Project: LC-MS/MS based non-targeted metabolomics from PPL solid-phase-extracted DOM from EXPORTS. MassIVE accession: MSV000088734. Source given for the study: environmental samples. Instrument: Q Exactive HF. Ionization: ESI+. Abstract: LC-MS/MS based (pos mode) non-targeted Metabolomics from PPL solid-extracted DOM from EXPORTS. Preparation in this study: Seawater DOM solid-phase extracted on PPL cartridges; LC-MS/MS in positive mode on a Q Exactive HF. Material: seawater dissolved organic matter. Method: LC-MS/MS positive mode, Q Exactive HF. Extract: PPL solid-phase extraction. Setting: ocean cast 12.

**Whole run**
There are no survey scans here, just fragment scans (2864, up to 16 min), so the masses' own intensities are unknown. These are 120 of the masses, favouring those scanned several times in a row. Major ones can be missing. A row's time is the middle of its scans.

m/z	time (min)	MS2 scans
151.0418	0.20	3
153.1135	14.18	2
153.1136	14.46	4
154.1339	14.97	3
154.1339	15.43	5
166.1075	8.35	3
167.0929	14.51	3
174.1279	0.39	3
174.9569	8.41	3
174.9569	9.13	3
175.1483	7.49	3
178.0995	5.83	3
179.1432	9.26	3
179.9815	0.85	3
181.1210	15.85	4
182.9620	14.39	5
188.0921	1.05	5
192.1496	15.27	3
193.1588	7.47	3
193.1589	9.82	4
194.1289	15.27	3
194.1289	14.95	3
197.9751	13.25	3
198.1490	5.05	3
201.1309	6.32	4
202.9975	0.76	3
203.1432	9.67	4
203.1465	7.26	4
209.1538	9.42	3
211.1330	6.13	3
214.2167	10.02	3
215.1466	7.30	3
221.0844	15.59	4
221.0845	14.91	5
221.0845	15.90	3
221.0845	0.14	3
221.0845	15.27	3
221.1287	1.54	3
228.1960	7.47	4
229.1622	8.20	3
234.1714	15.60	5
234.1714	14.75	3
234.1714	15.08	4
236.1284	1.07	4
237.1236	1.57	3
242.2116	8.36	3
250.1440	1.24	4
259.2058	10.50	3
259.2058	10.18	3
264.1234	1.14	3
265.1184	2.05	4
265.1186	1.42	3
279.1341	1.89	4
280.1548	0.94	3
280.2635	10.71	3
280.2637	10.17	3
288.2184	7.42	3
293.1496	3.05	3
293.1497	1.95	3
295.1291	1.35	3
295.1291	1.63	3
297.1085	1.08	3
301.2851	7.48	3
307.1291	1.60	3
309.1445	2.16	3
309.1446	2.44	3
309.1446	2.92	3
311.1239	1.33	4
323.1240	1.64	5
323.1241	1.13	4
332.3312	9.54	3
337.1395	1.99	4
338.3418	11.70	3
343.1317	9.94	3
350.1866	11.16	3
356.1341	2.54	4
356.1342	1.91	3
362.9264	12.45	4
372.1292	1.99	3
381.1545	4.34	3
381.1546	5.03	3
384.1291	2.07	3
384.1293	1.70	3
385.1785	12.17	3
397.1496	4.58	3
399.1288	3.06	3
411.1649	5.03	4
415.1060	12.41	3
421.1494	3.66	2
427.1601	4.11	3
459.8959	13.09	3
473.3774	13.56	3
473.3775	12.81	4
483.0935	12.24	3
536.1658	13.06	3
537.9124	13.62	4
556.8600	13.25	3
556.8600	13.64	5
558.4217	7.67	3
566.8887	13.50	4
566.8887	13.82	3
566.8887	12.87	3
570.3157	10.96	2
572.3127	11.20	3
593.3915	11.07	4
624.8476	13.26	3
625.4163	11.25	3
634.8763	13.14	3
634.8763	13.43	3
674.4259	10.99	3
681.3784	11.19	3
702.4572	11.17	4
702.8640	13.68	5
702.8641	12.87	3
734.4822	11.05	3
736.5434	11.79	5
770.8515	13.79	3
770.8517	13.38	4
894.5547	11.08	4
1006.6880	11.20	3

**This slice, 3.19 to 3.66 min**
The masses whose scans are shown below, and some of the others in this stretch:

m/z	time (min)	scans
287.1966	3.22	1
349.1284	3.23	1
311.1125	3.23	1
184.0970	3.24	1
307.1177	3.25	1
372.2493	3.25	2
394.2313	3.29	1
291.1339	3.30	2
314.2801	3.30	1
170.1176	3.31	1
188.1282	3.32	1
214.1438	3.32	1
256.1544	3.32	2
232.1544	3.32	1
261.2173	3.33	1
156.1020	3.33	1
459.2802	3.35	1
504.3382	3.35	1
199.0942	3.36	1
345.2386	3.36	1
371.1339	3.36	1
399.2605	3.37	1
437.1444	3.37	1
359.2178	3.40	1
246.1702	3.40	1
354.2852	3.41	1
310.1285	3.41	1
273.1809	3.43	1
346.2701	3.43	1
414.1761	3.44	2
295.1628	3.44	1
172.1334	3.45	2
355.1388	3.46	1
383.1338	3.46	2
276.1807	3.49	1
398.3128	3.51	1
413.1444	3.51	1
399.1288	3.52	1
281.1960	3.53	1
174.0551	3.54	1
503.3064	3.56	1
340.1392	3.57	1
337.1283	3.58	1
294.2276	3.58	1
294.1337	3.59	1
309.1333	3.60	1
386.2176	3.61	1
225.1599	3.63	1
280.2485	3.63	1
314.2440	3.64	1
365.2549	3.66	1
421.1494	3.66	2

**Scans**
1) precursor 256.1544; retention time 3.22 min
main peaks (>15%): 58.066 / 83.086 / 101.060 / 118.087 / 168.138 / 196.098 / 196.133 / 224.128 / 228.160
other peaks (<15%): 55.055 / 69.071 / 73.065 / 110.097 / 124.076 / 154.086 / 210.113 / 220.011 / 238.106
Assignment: Composition C13H22NO4+; not identified further.
Assigned peaks: 55.055 C4H7+; 58.066 C3H8N+; 69.071 C5H9+; 73.065 C4H9O+; 83.086 C6H11+; 101.060 C5H9O2+; 110.097 C7H12N+; 118.087 C5H12NO2+; 124.076 C7H10NO+; 154.086 C8H12NO2+; 168.138 C10H18NO+; 196.098 C10H14NO3+; 196.133 C11H18NO2+; 210.113 C11H16NO3+; 224.128 C12H18NO3+; 228.160 C12H22NO3+

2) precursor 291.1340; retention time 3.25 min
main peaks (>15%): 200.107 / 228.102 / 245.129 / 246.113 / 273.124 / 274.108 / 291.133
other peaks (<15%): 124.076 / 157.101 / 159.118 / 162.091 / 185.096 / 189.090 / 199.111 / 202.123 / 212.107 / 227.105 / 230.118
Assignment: Composition C15H19N2O4+; not identified further.
Assigned peaks: 124.076 C7H10NO+; 157.101 C12H13+; 159.118 C12H15+; 162.091 C10H12NO+; 185.096 C13H13O+; 200.107 C13H14NO+; 202.123 C13H16NO+; 212.107 C14H14NO+; 228.102 C14H14NO2+; 230.118 C14H16NO2+; 245.129 C14H17N2O2+; 246.113 C14H16NO3+; 273.124 C15H17N2O3+; 274.108 C15H16NO4+; 291.133 precursor

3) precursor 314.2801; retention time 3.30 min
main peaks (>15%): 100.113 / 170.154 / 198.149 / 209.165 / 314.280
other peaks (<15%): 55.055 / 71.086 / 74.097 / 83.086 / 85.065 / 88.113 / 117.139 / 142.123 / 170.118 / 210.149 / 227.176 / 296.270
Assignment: Likely formula C17H35N3O2 ([M+H]+, ion C17H36N3O2+).
Possible structures for C17H35N3O2 [M+H]+ (probability): CCCCCNC(=O)CCCCC(=O)NCCCCCCN (in silico) (0.20); other (0.80)
Assigned peaks: 83.086 C6H11+; 88.113 C5H14N+; 100.113 C6H14N+; 170.154 C10H20NO+; 198.149 C11H20NO2+; 227.176 C12H23N2O2+; 314.280 precursor

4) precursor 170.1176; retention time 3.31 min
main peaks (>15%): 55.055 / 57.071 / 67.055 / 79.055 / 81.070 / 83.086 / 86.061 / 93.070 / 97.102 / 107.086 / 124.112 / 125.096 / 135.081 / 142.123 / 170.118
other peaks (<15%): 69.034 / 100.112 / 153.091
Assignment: Level 3: related to the [M+H-H2O]+ ion of Azelaic acid, O=C(O)CCCCCCCC(=O)O, with +HN -O (-0.9840 Da). That gives C9H16NO2+. The link is tentative.
Assigned peaks: 55.055 C4H7+; 67.055 C5H7+; 69.034 C4H5O+; 79.055 C6H7+; 81.070 C6H9+; 83.086 C6H11+; 86.061 C4H8NO+; 93.070 C7H9+; 97.102 C7H13+; 100.112 C6H14N+; 107.086 C8H11+; 124.112 C8H14N+; 125.096 C8H13O+; 135.081 C9H11O+; 170.118 precursor

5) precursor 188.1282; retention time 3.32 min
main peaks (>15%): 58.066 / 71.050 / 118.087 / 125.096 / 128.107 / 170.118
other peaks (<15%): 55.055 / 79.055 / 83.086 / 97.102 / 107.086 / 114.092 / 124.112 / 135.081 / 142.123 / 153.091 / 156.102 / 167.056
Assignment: Composition C9H18NO3+; not identified further.
Assigned peaks: 58.066 C3H8N+; 71.050 C4H7O+; 83.086 C6H11+; 97.102 C7H13+; 107.086 C8H11+; 114.092 C6H12NO+; 118.087 C5H12NO2+; 124.112 C8H14N+; 125.096 C8H13O+; 128.107 C7H14NO+; 135.081 C9H11O+; 142.123 C8H16NO+; 153.091 C9H13O2+; 156.102 C8H14NO2+; 170.118 C9H16NO2+

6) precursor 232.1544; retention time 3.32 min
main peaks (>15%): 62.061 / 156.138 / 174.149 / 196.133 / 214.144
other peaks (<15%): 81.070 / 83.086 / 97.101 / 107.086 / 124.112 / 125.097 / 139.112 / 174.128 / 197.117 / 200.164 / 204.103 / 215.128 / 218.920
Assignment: Composition C11H22NO4+; not identified further.
Assigned peaks: 62.061 C2H8NO+; 81.070 C6H9+; 83.086 C6H11+; 97.101 C7H13+; 107.086 C8H11+; 124.112 C8H14N+; 125.097 C8H13O+; 156.138 C9H18NO+; 174.149 C9H20NO2+; 196.133 C11H18NO2+; 214.144 C11H20NO3+; 215.128 C11H19O4+

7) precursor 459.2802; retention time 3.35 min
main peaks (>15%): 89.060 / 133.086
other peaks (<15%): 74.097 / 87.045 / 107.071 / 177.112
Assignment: Best structure, with high confidence: decaethylene glycol, OCCOCCOCCOCCOCCOCCOCCOCCOCCOCCO (C20H42O11, [M+H]+). Likely class: Organooxygen compounds.
Possible structures for C20H42O11 [M+H]+ (probability): decaethylene glycol, OCCOCCOCCOCCOCCOCCOCCOCCOCCOCCO (0.90); other (0.10)
Assigned peaks: 87.045 C4H7O2+; 89.060 C4H9O2+; 133.086 C6H13O3+

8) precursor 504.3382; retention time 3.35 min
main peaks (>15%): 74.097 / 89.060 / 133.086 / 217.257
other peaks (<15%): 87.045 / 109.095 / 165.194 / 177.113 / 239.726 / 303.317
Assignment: Composition C22H50NO11+; not identified further.
Assigned peaks: 87.045 C4H7O2+; 89.060 C4H9O2+; 133.086 C6H13O3+; 177.113 C8H17O4+

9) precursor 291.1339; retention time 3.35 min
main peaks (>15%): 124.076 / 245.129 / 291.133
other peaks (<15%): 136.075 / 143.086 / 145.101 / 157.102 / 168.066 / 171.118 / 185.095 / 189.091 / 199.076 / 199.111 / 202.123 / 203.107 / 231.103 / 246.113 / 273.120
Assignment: Likely formula C15H18N2O4 ([M+H]+, ion C15H19N2O4+).
Assigned peaks: 124.076 C7H10NO+; 136.075 C8H10NO+; 143.086 C11H11+; 145.101 C11H13+; 157.102 C12H13+; 168.066 C8H10NO3+; 171.118 C13H15+; 189.091 C12H13O2+; 199.076 C13H11O2+; 202.123 C13H16NO+; 203.107 C13H15O2+; 231.103 C14H15O3+; 245.129 C14H17N2O2+; 246.113 C14H16NO3+; 291.133 precursor

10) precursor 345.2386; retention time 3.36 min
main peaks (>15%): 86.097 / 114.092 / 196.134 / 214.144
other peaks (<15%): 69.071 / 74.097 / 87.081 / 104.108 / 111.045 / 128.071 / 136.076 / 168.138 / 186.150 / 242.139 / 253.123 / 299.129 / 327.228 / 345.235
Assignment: Likely formula C17H32N2O5 ([M+H]+, ion C17H33N2O5+).
Assigned peaks: 69.071 C5H9+; 74.097 C4H12N+; 86.097 C5H12N+; 87.081 C5H11O+; 104.108 C5H14NO+; 111.045 C6H7O2+; 114.092 C6H12NO+; 128.071 C6H10NO2+; 136.076 C8H10NO+; 168.138 C10H18NO+; 186.150 C10H20NO2+; 196.134 C11H18NO2+; 214.144 C11H20NO3+; 242.139 C12H20NO4+

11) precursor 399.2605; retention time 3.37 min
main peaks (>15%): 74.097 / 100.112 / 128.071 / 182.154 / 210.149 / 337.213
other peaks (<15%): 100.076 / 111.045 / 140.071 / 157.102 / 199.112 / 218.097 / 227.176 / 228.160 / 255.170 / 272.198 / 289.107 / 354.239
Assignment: Likely formula C19H34N4O5 ([M+H]+, ion C19H35N4O5+).
Assigned peaks: 74.097 C4H12N+; 100.076 C5H10NO+; 100.112 C6H14N+; 111.045 C6H7O2+; 128.071 C6H10NO2+; 140.071 C7H10NO2+; 157.102 C12H13+; 182.154 C11H20NO+; 199.112 C14H15O+; 210.149 C12H20NO2+; 218.097 C16H12N+; 227.176 C12H23N2O2+; 228.160 C12H22NO3+; 272.198 C13H26N3O3+; 337.213 C18H29N2O4+; 354.239 C18H32N3O4+

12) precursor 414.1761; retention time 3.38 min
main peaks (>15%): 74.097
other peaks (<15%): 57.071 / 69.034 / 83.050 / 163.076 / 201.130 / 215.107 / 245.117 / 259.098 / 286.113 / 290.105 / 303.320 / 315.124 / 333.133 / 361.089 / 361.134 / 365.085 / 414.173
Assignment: Composition C19H28NO9+; not identified further.
Assigned peaks: 57.071 C4H9+; 414.173 precursor

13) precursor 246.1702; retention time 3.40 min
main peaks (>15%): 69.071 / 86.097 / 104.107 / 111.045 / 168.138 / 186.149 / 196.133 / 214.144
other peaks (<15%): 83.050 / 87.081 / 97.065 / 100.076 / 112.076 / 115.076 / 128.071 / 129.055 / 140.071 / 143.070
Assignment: Composition C12H24NO4+; not identified further.
Assigned peaks: 69.071 C5H9+; 83.050 C5H7O+; 86.097 C5H12N+; 87.081 C5H11O+; 97.065 C6H9O+; 100.076 C5H10NO+; 104.107 C5H14NO+; 111.045 C6H7O2+; 112.076 C6H10NO+; 115.076 C6H11O2+; 128.071 C6H10NO2+; 129.055 C6H9O3+; 143.070 C7H11O3+; 168.138 C10H18NO+; 186.149 C10H20NO2+; 196.133 C11H18NO2+; 214.144 C11H20NO3+

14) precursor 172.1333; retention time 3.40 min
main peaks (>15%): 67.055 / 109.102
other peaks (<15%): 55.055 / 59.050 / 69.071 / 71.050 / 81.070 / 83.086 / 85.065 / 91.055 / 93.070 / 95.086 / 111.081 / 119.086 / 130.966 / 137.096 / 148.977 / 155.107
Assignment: Composition C9H18NO2+; not identified further.
Assigned peaks: 55.055 C4H7+; 59.050 C3H7O+; 67.055 C5H7+; 81.070 C6H9+; 83.086 C6H11+; 95.086 C7H11+; 109.102 C8H13+; 111.081 C7H11O+; 119.086 C9H11+; 137.096 C9H13O+; 155.107 C9H15O2+

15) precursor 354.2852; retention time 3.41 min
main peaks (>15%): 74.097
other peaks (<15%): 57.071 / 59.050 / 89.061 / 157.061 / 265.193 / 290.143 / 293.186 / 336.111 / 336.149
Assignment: Best ion formula, uncertain: C17H40NO6+.
Assigned peaks: 57.071 C4H9+; 59.050 C3H7O+

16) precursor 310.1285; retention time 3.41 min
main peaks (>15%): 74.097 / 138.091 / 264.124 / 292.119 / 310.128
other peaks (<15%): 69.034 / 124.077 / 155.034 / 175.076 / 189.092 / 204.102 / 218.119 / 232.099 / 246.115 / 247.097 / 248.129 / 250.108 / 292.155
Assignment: Composition C15H20NO6+; not identified further.
Assigned peaks: 69.034 C4H5O+; 74.097 C4H12N+; 124.077 C7H10NO+; 138.091 C8H12NO+; 155.034 C7H7O4+; 175.076 C11H11O2+; 189.092 C12H13O2+; 204.102 C12H14NO2+; 218.119 C13H16NO2+; 232.099 C13H14NO3+; 247.097 C14H15O4+; 248.129 C14H18NO3+; 250.108 C13H16NO4+; 264.124 C14H18NO4+; 292.119 C15H18NO5+; 310.128 precursor

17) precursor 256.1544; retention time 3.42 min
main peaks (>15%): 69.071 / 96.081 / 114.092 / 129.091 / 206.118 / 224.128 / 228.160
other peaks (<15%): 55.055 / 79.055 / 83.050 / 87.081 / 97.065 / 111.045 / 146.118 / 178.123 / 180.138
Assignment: Composition C13H22NO4+; not identified further.
Assigned peaks: 69.071 C5H9+; 96.081 C6H10N+; 97.065 C6H9O+; 114.092 C6H12NO+; 129.091 C7H13O2+; 178.123 C11H16NO+; 180.138 C11H18NO+; 206.118 C12H16NO2+; 224.128 C12H18NO3+; 228.160 C12H22NO3+

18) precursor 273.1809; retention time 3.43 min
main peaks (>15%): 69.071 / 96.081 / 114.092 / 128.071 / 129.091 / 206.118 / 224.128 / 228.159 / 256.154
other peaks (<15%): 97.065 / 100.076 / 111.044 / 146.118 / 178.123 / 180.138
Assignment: Likely formula C13H24N2O4 ([M+H]+, ion C13H25N2O4+).
Possible structures for C13H24N2O4 [M+H]+ (probability): COC(=O)CCCCCNC(=O)CCCCC(N)=O (in silico) (0.19); other (0.81)
Assigned peaks: 69.071 C5H9+; 96.081 C6H10N+; 97.065 C6H9O+; 100.076 C5H10NO+; 111.044 C6H7O2+; 114.092 C6H12NO+; 128.071 C6H10NO2+; 129.091 C7H13O2+; 146.118 C7H16NO2+; 178.123 C11H16NO+; 180.138 C11H18NO+; 206.118 C12H16NO2+; 224.128 C12H18NO3+; 228.159 C12H22NO3+; 256.154 C13H22NO4+

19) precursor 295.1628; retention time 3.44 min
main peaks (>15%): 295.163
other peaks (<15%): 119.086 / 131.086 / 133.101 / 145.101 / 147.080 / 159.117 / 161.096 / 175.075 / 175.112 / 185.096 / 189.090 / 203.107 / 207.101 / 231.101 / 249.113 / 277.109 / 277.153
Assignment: Appears at about the same time as scan 18, and the two masses fit one molecule, C13H24N2O4, as [M+H]+ there and [M+Na]+ here. That would make the ion C13H24N2NaO4+.
Assigned peaks: 119.086 C9H11+; 131.086 C10H11+; 133.101 C10H13+; 145.101 C11H13+; 147.080 C10H11O+; 159.117 C12H15+; 161.096 C11H13O+; 175.112 C12H15O+; 203.107 C13H15O2+; 207.101 C12H15O3+; 277.153 C13H22N2NaO3+; 295.163 precursor

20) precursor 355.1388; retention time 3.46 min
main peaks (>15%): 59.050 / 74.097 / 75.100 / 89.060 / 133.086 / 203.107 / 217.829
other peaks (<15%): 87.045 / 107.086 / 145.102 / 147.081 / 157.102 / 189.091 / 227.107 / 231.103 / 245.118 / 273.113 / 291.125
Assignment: Likely formula C17H22O8 ([M+H]+, ion C17H23O8+).
Assigned peaks: 59.050 C3H7O+; 87.045 C4H7O2+; 89.060 C4H9O2+; 107.086 C8H11+; 133.086 C6H13O3+; 145.102 C11H13+; 147.081 C10H11O+; 157.102 C12H13+; 189.091 C12H13O2+; 203.107 C13H15O2+; 227.107 C15H15O2+; 231.103 C14H15O3+; 245.118 C15H17O3+; 273.113 C16H17O4+

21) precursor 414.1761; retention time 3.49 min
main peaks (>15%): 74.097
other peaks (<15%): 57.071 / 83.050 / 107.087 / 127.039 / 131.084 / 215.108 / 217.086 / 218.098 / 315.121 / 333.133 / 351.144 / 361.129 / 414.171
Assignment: Composition C19H28NO9+; not identified further.
Assigned peaks: 57.071 C4H9+; 218.098 C16H12N+

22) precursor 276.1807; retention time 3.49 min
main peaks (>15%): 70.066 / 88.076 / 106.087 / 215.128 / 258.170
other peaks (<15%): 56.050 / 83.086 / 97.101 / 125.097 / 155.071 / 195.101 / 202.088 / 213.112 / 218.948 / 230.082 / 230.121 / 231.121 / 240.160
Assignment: Likely formula C13H25NO5 ([M+H]+, ion C13H26NO5+).
Possible structures for C13H25NO5 [M+H]+ (probability): O=C(O)CCCCCCCC(=O)OCCNCCO (in silico) (0.19); O=C(O)CCCCCCCC(=O)N(CCO)CCO (in silico) (0.05); other (0.76)
Assigned peaks: 70.066 C4H8N+; 83.086 C6H11+; 88.076 C4H10NO+; 97.101 C7H13+; 106.087 C4H12NO2+; 125.097 C8H13O+; 215.128 C11H19O4+; 240.160 C13H22NO3+; 258.170 C13H24NO4+

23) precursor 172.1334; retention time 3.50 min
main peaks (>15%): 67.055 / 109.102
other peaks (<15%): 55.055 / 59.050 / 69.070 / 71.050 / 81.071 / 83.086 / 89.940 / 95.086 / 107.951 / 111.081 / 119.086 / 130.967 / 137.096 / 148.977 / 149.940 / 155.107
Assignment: Likely formula C9H14O2 ([M+NH4]+, ion C9H18NO2+).
Assigned peaks: 55.055 C4H7+; 59.050 C3H7O+; 67.055 C5H7+; 71.050 C4H7O+; 81.071 C6H9+; 83.086 C6H11+; 95.086 C7H11+; 109.102 C8H13+; 119.086 C9H11+; 137.096 C9H13O+; 155.107 C9H15O2+

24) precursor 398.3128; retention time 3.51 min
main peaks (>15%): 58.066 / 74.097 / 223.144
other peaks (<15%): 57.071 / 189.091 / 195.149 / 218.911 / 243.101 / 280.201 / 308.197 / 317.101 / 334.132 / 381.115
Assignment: Low-mass fragments fit 74.097 C4H12N+. Formula: undetermined. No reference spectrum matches.

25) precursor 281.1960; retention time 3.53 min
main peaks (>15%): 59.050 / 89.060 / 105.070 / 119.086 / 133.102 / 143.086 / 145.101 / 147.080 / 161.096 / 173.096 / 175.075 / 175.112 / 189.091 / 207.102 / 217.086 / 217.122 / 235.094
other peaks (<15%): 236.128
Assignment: Likely formula C13H28O6 ([M+H]+, ion C13H29O6+).
Assigned peaks: 59.050 C3H7O+; 89.060 C4H9O2+; 105.070 C8H9+; 119.086 C9H11+; 133.102 C10H13+; 143.086 C11H11+; 145.101 C11H13+; 147.080 C10H11O+

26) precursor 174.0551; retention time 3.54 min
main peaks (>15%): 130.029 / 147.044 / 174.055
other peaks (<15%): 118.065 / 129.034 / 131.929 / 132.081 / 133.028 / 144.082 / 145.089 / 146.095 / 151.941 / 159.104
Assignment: Composition C10H8NO2+; not identified further.
Possible structures for C10H9NO3 [M+H-H2O]+ (probability): 2-(2-hydroxyethyl)isoindole-1,3-dione, O=C1c2ccccc2C(=O)N1CCO (0.37); other (0.63)
Assigned peaks: 118.065 C8H8N+; 129.034 C9H5O+; 133.028 C8H5O2+; 147.044 C9H7O2+; 174.055 precursor

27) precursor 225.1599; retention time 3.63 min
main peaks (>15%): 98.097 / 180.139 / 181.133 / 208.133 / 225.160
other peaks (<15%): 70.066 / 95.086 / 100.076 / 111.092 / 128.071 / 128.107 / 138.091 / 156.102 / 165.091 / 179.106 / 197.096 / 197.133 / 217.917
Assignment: Best ion formula, uncertain: C12H21N2O2+.
Assigned peaks: 70.066 C4H8N+; 95.086 C7H11+; 98.097 C6H12N+; 100.076 C5H10NO+; 111.092 C6H11N2+; 128.071 C6H10NO2+; 128.107 C7H14NO+; 138.091 C8H12NO+; 156.102 C8H14NO2+; 165.091 C10H13O2+; 179.106 C11H15O2+; 180.139 C11H18NO+; 181.133 C10H17N2O+; 208.133 C12H18NO2+; 225.160 precursor

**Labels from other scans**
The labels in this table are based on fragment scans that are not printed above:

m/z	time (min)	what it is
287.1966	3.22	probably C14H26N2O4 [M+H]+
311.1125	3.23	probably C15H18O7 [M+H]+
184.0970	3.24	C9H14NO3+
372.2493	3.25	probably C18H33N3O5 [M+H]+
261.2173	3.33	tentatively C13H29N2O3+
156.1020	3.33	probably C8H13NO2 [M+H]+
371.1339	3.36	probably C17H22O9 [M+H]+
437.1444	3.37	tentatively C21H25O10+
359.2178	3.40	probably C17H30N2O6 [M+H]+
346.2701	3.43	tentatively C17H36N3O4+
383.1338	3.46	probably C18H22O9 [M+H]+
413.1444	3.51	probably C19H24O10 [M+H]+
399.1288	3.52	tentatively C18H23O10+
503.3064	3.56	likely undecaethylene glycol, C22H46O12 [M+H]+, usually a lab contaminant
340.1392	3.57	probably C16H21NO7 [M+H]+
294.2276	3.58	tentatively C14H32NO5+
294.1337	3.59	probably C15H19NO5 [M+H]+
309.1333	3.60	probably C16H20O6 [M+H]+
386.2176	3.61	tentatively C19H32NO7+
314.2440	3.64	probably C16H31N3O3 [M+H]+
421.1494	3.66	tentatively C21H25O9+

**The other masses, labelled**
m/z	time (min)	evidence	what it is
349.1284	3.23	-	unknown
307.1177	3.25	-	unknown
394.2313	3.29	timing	probably [M+Na]+ of the molecule that gives 372.2493 (C18H33N3O5)
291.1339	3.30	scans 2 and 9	probably C15H18N2O4 [M+H]+
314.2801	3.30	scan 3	probably C17H35N3O2 [M+H]+
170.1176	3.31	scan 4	C9H16NO2+
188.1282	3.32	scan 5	C9H18NO3+
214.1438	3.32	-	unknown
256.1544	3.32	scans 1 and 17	C13H22NO4+
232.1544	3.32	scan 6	C11H22NO4+
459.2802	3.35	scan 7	decaethylene glycol, C20H42O11 [M+H]+, usually a lab contaminant
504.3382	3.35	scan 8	C22H50NO11+, in a PEG-type series, so probably a contaminant
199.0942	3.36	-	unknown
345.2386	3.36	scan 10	probably C17H32N2O5 [M+H]+
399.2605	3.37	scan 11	probably C19H34N4O5 [M+H]+
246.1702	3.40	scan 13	C12H24NO4+
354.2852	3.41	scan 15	tentatively C17H40NO6+
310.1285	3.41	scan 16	C15H20NO6+
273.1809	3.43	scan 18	probably C13H24N2O4 [M+H]+
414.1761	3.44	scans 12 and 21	C19H28NO9+
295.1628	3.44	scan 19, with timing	probably [M+Na]+ of the molecule that gives 273.1809 (C13H24N2O4)
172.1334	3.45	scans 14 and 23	probably C9H14O2 [M+NH4]+
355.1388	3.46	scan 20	probably C17H22O8 [M+H]+
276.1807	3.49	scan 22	probably C13H25NO5 [M+H]+
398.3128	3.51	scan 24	unknown
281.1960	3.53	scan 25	probably C13H28O6 [M+H]+
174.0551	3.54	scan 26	C10H8NO2+
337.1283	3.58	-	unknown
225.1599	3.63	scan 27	tentatively C12H21N2O2+
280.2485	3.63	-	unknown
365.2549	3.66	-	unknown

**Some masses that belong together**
- At 3.25 min, 2 masses probably come from one molecule, C18H33N3O5: 372.2493 [M+H]+ and 394.2313 [M+Na]+.
- At 3.43 min, 2 masses probably come from one molecule, C13H24N2O4: 273.1809 [M+H]+ and 295.1628 [M+Na]+.